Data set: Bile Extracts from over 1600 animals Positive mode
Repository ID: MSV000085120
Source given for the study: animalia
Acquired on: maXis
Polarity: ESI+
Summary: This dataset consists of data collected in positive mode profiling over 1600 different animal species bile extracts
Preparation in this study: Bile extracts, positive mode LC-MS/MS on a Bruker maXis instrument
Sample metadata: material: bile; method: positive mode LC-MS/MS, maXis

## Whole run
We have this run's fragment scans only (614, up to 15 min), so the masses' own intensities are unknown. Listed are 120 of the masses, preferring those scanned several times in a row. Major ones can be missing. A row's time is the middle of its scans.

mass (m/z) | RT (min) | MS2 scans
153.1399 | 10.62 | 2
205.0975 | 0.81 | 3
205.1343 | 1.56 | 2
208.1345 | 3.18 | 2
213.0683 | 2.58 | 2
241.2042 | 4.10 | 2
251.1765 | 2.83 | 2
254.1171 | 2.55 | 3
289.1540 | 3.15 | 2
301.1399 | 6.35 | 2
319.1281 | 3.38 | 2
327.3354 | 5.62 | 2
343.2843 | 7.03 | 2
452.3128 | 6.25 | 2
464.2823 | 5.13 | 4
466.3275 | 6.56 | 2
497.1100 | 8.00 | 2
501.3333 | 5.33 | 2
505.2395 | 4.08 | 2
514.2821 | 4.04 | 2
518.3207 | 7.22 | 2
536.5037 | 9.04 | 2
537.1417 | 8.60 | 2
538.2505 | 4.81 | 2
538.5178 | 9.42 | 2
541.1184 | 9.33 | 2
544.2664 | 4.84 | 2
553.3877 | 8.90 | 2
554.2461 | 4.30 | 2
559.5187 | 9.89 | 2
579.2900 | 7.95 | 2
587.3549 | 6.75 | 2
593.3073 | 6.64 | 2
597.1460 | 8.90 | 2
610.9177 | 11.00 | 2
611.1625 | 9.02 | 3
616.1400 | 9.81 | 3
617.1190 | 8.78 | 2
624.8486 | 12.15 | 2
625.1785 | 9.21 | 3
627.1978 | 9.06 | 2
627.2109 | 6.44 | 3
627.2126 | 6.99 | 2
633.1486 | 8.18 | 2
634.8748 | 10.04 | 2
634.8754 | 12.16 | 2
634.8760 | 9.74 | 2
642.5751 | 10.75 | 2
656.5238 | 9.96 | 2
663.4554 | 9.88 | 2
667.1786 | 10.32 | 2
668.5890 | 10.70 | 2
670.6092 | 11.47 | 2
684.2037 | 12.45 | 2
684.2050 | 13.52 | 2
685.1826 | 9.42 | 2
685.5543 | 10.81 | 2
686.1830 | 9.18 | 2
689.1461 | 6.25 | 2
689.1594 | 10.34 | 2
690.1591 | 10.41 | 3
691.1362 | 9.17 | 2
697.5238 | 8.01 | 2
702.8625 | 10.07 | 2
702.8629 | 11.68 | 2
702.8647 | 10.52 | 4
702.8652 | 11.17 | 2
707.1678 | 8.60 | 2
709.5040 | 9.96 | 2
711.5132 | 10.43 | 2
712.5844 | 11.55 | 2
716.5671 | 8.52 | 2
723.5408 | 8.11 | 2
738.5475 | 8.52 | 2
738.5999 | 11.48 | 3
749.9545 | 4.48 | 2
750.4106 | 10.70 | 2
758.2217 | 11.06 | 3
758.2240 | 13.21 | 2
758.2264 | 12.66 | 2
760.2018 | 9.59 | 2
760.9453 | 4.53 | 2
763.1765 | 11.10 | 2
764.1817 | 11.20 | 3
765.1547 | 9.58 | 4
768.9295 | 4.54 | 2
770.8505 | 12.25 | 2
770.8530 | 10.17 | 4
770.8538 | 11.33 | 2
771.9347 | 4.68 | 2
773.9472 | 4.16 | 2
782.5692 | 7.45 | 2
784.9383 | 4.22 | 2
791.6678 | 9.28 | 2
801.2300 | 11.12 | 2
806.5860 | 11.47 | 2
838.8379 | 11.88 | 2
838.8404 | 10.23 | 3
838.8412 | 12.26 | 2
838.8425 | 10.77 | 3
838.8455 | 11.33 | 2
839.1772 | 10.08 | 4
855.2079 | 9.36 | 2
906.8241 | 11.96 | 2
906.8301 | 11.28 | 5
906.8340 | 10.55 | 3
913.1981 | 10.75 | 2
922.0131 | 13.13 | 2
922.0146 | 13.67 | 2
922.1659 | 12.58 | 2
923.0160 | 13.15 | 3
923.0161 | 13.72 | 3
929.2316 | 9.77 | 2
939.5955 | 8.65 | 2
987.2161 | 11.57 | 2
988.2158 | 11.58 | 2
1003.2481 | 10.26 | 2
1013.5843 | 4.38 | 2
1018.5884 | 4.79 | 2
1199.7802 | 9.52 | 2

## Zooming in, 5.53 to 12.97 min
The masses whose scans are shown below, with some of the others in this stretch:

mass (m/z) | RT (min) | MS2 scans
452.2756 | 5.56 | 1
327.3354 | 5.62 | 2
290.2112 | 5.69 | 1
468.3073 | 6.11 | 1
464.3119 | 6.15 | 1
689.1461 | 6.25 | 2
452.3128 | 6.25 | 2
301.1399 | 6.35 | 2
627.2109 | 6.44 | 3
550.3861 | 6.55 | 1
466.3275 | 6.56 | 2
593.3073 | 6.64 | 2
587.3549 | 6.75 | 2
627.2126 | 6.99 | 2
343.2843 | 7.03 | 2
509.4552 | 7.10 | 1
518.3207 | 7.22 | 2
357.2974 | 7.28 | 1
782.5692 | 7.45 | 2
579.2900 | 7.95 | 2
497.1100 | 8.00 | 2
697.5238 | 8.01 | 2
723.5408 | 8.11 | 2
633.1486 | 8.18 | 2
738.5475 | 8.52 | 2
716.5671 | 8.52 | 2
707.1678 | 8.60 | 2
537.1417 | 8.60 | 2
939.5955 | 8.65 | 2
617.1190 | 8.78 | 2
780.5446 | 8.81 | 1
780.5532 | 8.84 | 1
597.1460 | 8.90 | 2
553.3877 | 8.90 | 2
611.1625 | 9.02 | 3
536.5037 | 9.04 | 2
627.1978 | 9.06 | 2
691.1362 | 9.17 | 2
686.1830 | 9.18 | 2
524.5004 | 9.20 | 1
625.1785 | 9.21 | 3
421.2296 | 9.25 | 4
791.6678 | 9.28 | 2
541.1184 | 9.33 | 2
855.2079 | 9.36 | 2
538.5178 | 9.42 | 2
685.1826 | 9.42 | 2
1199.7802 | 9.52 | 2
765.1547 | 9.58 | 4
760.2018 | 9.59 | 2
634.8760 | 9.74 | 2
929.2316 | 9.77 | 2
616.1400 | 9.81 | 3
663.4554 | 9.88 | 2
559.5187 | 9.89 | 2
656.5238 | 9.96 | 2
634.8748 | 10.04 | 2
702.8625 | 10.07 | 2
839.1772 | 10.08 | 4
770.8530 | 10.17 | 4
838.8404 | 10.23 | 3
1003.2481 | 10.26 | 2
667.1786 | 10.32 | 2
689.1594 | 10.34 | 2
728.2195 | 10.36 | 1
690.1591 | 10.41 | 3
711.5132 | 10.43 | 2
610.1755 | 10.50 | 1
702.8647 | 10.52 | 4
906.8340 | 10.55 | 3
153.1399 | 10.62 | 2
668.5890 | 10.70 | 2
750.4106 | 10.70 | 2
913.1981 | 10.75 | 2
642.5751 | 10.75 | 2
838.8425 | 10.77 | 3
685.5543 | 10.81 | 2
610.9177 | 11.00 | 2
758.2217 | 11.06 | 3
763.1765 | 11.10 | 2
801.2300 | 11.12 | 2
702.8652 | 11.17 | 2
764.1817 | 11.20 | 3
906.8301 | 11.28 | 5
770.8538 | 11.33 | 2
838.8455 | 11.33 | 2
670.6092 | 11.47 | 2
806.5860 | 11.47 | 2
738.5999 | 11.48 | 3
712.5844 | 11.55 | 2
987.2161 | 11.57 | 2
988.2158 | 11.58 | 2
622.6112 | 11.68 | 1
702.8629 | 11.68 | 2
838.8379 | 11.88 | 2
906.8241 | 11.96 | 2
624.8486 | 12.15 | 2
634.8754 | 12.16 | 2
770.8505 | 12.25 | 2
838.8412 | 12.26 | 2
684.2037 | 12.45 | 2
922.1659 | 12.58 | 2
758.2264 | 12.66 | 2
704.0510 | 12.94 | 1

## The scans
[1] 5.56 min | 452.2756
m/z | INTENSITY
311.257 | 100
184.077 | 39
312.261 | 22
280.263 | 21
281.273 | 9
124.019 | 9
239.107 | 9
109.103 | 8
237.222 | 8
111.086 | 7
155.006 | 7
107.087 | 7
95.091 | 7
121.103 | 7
Composition C21H43NO7P+; not identified further.
Peak formulas, by exact mass:
184.077 C12H10NO+
237.222 C16H29O+
280.263 C18H34NO+
311.257 C19H35O3+

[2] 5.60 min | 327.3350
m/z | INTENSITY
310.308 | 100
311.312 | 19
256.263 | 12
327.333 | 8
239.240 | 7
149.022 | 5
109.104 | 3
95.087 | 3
C20H43N2O+; most likely C20H42N2O as [M+H]+. No structure assigned. A better scan would help confirm this.
Candidates for C20H42N2O [M+H]+, with the chance of each:
N-(2-aminoethyl)octadecanamide, CCCCCCCCCCCCCCCCCC(=O)NCCN: 0.08
palmitoylputrescine, CCCCCCCCCCCCCCCC(=O)NCCCCN: 0.04
something else: 0.88
Peak formulas, by exact mass:
256.263 C16H34NO+ (C4H9N lost)
310.308 C20H40NO+ (NH3 lost)

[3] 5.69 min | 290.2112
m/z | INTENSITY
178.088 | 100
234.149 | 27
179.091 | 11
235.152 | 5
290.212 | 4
Composition C18H28NO2+; not identified further.
Peak formulas, by exact mass:
178.088 C10H12NO2+
234.149 C14H20NO2+ (C4H8 lost)
290.212 C18H28NO2+ precursor

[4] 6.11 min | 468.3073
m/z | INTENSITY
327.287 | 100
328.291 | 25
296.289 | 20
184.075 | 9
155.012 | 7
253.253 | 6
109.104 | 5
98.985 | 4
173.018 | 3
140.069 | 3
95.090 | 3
Composition C22H47NO7P+; not identified further.
Peak formulas, by exact mass:
98.985 H4O4P+
253.253 C17H33O+
327.287 C20H39O3+

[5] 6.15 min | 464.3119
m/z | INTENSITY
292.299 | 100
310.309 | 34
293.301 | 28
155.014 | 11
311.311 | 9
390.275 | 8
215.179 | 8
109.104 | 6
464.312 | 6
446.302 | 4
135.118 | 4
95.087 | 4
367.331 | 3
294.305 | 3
C23H47NO6P+; most likely C23H46NO6P as [M+H]+. No structure assigned. Likely class: Glycerophospholipids.
Candidates for C23H46NO6P [M+H]+, with the chance of each:
CCCCCC=CCC=CCCCCCCCCNCCOP(=O)(O)OCC(O)CO (in silico): 0.14
something else: 0.86
Peak formulas, by exact mass:
215.179 C16H23+
292.299 C20H38N+
310.309 C20H40NO+
390.275 C20H41NO4P+ (C3H6O2 lost)
446.302 C23H45NO5P+ (H2O lost)
464.312 C23H47NO6P+ precursor

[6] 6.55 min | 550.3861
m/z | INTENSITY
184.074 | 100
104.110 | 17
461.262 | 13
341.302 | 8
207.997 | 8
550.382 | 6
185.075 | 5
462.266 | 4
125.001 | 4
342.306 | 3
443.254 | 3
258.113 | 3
Lipid LPC 20:1 (C28H56NO7P, [M+H]+); chains and positions are not fixed.
Peak formulas, by exact mass:
341.302 C21H41O3+
550.382 C28H57NO7P+ precursor

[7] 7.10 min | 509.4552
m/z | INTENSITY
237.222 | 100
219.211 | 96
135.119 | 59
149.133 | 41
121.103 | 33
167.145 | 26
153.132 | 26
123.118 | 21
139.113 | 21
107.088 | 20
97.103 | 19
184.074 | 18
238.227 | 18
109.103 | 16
Composition C32H61O4+; not identified further. Likely class: Fatty Acyls.
Peak formulas, by exact mass:
109.103 C8H13+
123.118 C9H15+
139.113 C9H15O+
149.133 C11H17+
219.211 C16H27+
237.222 C16H29O+

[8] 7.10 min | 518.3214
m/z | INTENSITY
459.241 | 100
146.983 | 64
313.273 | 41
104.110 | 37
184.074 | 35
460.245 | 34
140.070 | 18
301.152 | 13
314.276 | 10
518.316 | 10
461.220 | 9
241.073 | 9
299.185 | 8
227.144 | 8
Composition C24H50NNaO7P+; not identified further. Likely class: Glycerophospholipids.
Peak formulas, by exact mass:
140.070 C7H10NO2+
227.144 C16H19O+
301.152 C13H27NaO4P+
313.273 C19H37O3+
518.316 C24H50NNaO7P+ precursor

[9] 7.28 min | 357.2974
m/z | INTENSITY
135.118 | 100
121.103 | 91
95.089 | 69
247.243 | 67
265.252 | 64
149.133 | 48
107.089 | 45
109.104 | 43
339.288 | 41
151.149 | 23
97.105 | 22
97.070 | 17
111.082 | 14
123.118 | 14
C21H41O4+; most likely C21H40O4 as [M+H]+. No structure assigned. Likely class: Glycerolipids.
Peak formulas, by exact mass:
111.082 C7H11O+
123.118 C9H15+
135.118 C10H15+
149.133 C11H17+
151.149 C11H19+
247.243 C18H31+
265.252 C18H33O+ (C3H8O3 lost)
339.288 C21H39O3+ (H2O lost)

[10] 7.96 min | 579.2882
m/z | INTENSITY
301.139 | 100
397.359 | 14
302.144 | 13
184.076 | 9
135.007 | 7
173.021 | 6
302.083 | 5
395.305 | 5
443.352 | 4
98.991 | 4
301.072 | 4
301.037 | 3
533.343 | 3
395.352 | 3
Ion formula probably C32H44NaO8+. A better scan would help confirm this.
Peak formulas, by exact mass:
173.021 C8H6NaO3+
301.139 C16H22NaO4+

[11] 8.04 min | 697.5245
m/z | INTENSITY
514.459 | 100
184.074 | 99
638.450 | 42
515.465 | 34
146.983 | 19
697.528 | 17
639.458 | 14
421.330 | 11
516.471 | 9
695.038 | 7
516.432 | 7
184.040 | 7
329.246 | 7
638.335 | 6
Composition C37H75N2NaO6P+; not identified further.
Peak formulas, by exact mass:
638.450 C34H66NNaO6P+ (C3H9N lost)
697.528 C37H75N2NaO6P+ precursor

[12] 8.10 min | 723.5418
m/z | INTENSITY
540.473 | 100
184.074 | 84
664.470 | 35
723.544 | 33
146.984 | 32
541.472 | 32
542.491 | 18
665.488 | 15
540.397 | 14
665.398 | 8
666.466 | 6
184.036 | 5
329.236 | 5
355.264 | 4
C39H77N2NaO6P+; most likely C39H77N2O6P as [M+Na]+. No structure assigned.
Peak formulas, by exact mass:
146.984 C4H4O4P+
664.470 C36H68NNaO6P+ (C3H9N lost)
665.488 C37H71NaO6P+ (C2H6N2 lost)
723.544 C39H77N2NaO6P+ precursor

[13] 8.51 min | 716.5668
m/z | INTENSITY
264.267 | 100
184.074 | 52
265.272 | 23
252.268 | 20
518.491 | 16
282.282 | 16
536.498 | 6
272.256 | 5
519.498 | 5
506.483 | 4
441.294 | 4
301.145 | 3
C40H77NO9, [M+H]+: HexCer 34:1;O3 or an isomer (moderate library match).
Peak formulas, by exact mass:
252.268 C17H34N+
264.267 C18H34N+
272.256 C16H34NO2+
518.491 C34H64NO2+
536.498 C34H66NO3+

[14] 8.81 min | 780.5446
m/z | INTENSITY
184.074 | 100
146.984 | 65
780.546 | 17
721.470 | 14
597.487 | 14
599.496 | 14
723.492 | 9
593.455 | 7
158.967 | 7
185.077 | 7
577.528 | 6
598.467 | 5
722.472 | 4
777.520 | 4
Lipid PC 36:5 (C44H78NO8P, [M+H]+); chains and positions are not fixed.
Peak formulas, by exact mass:
146.984 C4H4O4P+
158.967 CH4O7P+
577.528 C34H74O4P+
593.455 C32H66O7P+
723.492 C41H72O8P+ (C3H7N lost)
780.546 C44H79NO8P+ precursor

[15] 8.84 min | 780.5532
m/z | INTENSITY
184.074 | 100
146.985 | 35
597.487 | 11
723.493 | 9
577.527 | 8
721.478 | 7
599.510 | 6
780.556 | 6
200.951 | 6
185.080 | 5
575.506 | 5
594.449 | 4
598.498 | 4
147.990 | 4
Lipid PC 36:5 (C44H78NO8P, [M+H]+); chains and positions are not fixed.
Peak formulas, by exact mass:
146.985 C4H4O4P+
575.506 C37H67O4+
577.527 C34H74O4P+
594.449 C31H65NO7P+
721.478 C41H70O8P+ (C3H9N lost)
723.493 C41H72O8P+ (C3H7N lost)
780.556 C44H79NO8P+ precursor

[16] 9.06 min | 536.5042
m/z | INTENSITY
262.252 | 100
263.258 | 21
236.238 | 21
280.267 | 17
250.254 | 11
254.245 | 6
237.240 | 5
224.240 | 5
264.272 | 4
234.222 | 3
C34H66NO3+; most likely C34H65NO3 as [M+H]+. No structure assigned. Likely class: Sphingolipids.
Peak formulas, by exact mass:
236.238 C16H30N+
250.254 C17H32N+
254.245 C16H32NO+
262.252 C18H32N+

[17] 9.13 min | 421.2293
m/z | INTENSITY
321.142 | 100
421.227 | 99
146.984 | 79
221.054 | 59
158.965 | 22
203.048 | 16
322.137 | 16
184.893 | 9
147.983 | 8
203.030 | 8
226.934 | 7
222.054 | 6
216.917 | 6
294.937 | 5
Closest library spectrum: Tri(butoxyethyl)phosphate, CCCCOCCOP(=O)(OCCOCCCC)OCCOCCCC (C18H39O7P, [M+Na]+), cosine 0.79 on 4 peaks; too weak to name it.

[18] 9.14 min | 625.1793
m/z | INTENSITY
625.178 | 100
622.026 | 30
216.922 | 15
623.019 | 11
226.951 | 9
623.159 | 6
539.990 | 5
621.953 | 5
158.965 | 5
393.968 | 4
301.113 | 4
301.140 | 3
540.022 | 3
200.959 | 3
Ion formula probably C28H33O16+. A better scan would help confirm this.

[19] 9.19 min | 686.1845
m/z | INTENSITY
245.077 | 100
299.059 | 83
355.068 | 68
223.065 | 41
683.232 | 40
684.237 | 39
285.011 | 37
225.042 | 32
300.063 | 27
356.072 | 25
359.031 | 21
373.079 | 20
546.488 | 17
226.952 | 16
Reads as siloxane background ion. A better scan would help confirm this.

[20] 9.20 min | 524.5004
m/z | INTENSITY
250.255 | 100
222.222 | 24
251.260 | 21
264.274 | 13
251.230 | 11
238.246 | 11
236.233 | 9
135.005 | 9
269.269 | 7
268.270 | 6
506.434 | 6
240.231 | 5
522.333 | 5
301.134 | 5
Lipid Cer 33:1;O2 (C33H65NO3, [M+H]+); chains and positions are not fixed.
Peak formulas, by exact mass:
222.222 C15H28N+
240.231 C15H30NO+
250.255 C17H32N+

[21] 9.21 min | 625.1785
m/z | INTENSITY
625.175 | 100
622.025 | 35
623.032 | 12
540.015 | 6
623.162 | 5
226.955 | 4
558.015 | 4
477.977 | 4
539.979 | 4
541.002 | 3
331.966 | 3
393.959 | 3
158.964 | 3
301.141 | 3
Ion formula probably C28H33O16+. A better scan would help confirm this.

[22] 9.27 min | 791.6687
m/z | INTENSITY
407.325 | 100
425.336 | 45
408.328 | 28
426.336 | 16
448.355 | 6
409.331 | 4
Composition C54H88NaO2+; not identified further.
Peak formulas, by exact mass:
407.325 C27H44NaO+
425.336 C27H46NaO2+

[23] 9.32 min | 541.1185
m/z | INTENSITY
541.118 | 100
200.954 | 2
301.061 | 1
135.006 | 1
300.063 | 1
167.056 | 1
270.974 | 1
Reads as siloxane background ion. A better scan would help confirm this.

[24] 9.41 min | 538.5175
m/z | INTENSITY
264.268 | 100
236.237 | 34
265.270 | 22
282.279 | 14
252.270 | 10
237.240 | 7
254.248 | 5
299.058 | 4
Level 3: Cer 34:1;O2 | C34H67NO3 | [M+H]+.
Peak formulas, by exact mass:
236.237 C16H30N+
252.270 C17H34N+
254.248 C16H32NO+
264.268 C18H34N+
282.279 C18H36NO+

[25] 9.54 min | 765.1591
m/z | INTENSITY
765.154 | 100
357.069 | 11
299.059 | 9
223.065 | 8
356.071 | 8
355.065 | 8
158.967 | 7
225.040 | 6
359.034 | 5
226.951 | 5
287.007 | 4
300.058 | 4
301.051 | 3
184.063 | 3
Reads as siloxane background ion. A better scan would help confirm this.

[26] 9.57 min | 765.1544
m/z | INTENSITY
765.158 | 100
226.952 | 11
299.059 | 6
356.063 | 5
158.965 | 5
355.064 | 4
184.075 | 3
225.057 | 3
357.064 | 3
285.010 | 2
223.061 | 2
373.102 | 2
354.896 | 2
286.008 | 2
Reads as siloxane background ion. A better scan would help confirm this.

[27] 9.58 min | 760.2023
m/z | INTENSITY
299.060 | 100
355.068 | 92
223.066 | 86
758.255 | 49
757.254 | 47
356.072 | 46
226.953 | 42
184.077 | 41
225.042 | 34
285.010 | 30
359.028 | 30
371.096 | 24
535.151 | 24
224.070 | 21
Reads as siloxane background ion.

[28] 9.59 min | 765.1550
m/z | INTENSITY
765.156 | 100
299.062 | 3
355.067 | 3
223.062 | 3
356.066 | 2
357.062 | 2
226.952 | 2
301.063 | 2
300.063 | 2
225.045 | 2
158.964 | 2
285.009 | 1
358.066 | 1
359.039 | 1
Reads as siloxane background ion.

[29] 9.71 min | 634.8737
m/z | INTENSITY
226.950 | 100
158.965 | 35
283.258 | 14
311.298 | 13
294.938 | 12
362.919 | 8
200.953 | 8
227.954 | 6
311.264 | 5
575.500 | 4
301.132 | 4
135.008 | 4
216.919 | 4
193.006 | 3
Reads as salt cluster ion. A better scan would help confirm this.

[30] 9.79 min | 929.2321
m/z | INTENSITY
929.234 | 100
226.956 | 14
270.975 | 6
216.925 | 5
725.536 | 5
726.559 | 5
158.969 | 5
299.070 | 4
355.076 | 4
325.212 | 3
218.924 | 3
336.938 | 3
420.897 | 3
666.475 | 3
Reads as siloxane background ion. A better scan would help confirm this.

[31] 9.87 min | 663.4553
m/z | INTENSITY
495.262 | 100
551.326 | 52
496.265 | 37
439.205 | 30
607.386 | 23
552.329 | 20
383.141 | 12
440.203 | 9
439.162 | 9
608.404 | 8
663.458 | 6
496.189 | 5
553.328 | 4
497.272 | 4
Likely Tris(2,4-di-tert-butylphenyl)phosphate, CC(C)(C)c1ccc(OP(=O)(Oc2ccc(C(C)(C)C)cc2C(C)(C)C)Oc2ccc(C(C)(C)C)cc2C(C)(C)C)c(C(C)(C)C)c1 (C42H63O4P, [M+H]+). Likely class: Organic phosphoric acids and derivatives.
Candidates for C42H63O4P [M+H]+, with the chance of each:
Tris(2,4-di-tert-butylphenyl)phosphate, CC(C)(C)c1ccc(OP(=O)(Oc2ccc(C(C)(C)C)cc2C(C)(C)C)Oc2ccc(C(C)(C)C)cc2C(C)(C)C)c(C(C)(C)C)c1: 0.83
something else: 0.17
Peak formulas, by exact mass:
383.141 C22H24O4P+
439.205 C26H32O4P+
495.262 C30H40O4P+
551.326 C34H48O4P+
607.386 C38H56O4P+ (C4H8 lost)
663.458 C42H64O4P+ precursor

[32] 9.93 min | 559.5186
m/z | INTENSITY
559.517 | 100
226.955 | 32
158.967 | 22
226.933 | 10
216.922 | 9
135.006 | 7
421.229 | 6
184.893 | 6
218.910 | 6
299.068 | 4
Reads as inorganic or metal-containing ion.

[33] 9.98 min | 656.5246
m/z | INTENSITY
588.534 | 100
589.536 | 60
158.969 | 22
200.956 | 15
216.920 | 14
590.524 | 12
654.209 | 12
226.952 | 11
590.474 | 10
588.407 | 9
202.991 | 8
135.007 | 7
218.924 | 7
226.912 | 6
Reads as inorganic or metal-containing ion. A better scan would help confirm this.

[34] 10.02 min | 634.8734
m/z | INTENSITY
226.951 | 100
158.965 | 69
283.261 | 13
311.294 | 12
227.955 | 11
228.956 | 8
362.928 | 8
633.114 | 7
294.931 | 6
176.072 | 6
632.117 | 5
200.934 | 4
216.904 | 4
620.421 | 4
Reads as salt cluster ion.

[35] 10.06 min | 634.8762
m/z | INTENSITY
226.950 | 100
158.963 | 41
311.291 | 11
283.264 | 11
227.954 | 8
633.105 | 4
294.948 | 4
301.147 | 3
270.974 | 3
Reads as salt cluster ion.

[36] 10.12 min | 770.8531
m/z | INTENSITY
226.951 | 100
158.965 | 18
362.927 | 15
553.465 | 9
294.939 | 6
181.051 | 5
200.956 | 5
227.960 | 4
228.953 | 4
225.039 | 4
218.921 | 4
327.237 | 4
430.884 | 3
Reads as salt cluster ion.

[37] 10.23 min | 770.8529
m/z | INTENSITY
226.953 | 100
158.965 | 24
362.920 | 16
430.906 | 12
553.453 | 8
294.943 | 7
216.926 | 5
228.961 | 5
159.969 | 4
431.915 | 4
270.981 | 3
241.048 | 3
Reads as salt cluster ion. A better scan would help confirm this.

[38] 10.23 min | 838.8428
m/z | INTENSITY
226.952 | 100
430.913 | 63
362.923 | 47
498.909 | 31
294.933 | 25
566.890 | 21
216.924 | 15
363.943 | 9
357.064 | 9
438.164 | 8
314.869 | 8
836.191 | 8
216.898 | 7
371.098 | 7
Reads as salt cluster ion. A better scan would help confirm this.

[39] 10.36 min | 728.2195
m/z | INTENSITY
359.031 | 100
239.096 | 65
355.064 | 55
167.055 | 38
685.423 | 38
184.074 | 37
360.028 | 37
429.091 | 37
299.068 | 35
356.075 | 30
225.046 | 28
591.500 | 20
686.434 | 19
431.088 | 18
Ranked ion formulas (unconfirmed): C35H38NO16+, score 0.12.

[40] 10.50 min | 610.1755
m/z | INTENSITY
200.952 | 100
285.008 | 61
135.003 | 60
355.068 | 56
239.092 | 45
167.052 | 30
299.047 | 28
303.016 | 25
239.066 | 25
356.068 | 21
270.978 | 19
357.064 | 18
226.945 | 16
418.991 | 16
Reads as siloxane background ion. A better scan would help confirm this.

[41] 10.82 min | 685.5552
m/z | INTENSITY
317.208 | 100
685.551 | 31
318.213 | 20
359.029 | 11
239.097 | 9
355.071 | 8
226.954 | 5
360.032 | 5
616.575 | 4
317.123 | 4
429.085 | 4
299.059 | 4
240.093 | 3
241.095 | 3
C45H74NaO3+; most likely C45H74O3 as [M+Na]+. No structure assigned. A better scan would help confirm this.
Peak formulas, by exact mass:
317.208 C18H30NaO3+
685.551 C45H74NaO3+ precursor

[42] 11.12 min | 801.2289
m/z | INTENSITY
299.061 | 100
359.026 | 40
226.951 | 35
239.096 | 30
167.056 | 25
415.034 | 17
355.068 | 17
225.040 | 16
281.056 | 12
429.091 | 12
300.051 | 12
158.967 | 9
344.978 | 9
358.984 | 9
Reads as siloxane background ion.

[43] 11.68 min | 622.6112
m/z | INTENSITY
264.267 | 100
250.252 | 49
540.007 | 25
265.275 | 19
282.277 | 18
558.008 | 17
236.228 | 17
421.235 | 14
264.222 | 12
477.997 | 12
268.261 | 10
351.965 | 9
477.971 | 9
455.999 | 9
[M+H]+ of Cer 40:1;O2, C40H79NO3 (rule-based lipid annotation). Sum composition; the individual chains are not resolved.
Peak formulas, by exact mass:
250.252 C17H32N+
264.267 C18H34N+
268.261 C17H34NO+
282.277 C18H36NO+

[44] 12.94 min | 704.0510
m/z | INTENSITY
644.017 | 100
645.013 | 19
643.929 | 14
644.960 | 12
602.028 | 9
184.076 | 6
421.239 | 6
C18H21F3N3O23+ fits the precursor's mass; [M+H]+ of C18H20F3N3O23. Structure not assigned.
Peak formulas, by exact mass:
645.013 C16H16F3N2O22+ (C2H5NO lost)

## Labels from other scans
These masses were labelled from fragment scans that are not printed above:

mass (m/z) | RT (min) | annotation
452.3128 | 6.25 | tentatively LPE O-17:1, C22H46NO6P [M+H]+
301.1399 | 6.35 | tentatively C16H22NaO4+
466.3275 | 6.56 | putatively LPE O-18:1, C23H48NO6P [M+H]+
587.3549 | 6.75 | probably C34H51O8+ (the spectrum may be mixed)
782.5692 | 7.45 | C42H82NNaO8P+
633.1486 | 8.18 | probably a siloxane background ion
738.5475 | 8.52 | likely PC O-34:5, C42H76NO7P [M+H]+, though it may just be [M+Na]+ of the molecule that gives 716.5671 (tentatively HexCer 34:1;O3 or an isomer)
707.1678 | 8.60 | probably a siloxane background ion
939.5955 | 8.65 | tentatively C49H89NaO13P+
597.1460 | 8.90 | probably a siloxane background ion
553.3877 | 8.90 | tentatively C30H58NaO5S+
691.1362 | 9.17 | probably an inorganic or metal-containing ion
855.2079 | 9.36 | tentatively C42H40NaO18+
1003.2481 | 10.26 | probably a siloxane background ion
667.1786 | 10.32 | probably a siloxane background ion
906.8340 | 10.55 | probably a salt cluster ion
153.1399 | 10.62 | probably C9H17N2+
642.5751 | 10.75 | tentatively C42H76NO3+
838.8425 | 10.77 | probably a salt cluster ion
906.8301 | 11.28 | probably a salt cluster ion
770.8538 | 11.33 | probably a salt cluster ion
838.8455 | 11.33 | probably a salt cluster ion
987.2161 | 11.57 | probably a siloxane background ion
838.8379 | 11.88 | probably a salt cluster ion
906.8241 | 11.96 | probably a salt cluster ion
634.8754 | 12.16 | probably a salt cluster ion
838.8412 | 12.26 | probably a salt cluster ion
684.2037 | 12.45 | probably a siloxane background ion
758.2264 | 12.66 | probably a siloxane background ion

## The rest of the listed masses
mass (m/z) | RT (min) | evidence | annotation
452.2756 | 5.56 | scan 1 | C21H43NO7P+
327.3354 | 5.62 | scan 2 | probably C20H42N2O [M+H]+
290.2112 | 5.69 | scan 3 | C18H28NO2+
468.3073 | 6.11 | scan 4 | C22H47NO7P+
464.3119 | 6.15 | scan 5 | probably C23H46NO6P [M+H]+
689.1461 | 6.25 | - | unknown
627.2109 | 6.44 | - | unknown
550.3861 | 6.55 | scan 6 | LPC 20:1, C28H56NO7P [M+H]+
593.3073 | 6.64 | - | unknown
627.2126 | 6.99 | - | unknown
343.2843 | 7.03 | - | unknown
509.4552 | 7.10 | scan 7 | C32H61O4+
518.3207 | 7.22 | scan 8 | C24H50NNaO7P+
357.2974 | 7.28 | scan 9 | probably C21H40O4 [M+H]+
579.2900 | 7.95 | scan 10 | tentatively C32H44NaO8+
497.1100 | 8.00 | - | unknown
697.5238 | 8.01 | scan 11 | C37H75N2NaO6P+
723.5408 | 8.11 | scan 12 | probably C39H77N2O6P [M+Na]+
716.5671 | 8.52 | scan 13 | tentatively HexCer 34:1;O3 or an isomer, C40H77NO9 [M+H]+
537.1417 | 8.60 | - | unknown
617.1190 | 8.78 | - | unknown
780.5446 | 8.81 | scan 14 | PC 36:5, C44H78NO8P [M+H]+
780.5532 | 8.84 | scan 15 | PC 36:5, C44H78NO8P [M+H]+
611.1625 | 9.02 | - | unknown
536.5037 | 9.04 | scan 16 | probably C34H65NO3 [M+H]+
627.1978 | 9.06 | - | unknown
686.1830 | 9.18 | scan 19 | probably a siloxane background ion
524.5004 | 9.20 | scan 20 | Cer 33:1;O2, C33H65NO3 [M+H]+
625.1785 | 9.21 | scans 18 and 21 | tentatively C28H33O16+
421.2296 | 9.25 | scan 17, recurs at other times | unknown (perhaps background, or a peak's tail)
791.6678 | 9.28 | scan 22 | C54H88NaO2+
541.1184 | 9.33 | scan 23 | probably a siloxane background ion
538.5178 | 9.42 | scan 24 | Cer 34:1;O2, C34H67NO3 [M+H]+
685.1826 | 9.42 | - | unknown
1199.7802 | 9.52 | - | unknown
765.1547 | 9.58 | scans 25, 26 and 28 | probably a siloxane background ion
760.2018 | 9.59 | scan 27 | probably a siloxane background ion
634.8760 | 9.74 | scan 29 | probably a salt cluster ion
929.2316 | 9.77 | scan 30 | probably a siloxane background ion
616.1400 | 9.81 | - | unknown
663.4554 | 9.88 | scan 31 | likely Tris(2,4-di-tert-butylphenyl)phosphate, C42H63O4P [M+H]+, usually a lab contaminant
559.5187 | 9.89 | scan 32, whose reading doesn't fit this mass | unknown
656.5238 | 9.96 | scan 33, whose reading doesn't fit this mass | unknown
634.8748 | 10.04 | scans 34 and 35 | probably a salt cluster ion
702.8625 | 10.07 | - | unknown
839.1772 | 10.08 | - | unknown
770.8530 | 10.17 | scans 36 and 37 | probably a salt cluster ion
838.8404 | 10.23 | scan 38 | probably a salt cluster ion
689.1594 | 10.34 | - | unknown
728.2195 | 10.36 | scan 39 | unknown
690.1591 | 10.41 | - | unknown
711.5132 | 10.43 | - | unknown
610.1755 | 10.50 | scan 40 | probably a siloxane background ion
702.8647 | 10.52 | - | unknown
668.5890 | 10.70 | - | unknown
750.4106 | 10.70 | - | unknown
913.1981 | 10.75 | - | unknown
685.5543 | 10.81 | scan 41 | probably C45H74O3 [M+Na]+
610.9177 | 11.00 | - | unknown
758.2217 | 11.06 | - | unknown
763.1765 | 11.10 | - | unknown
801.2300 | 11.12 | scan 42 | probably a siloxane background ion
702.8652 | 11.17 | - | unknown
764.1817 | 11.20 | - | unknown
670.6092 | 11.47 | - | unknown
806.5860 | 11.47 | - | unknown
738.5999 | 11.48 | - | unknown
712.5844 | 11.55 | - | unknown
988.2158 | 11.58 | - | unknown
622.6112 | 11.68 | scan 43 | Cer 40:1;O2, C40H79NO3 [M+H]+
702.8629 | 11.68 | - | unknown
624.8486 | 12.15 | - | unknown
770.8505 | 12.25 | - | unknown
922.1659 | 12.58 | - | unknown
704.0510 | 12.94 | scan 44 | probably C18H20F3N3O23 [M+H]+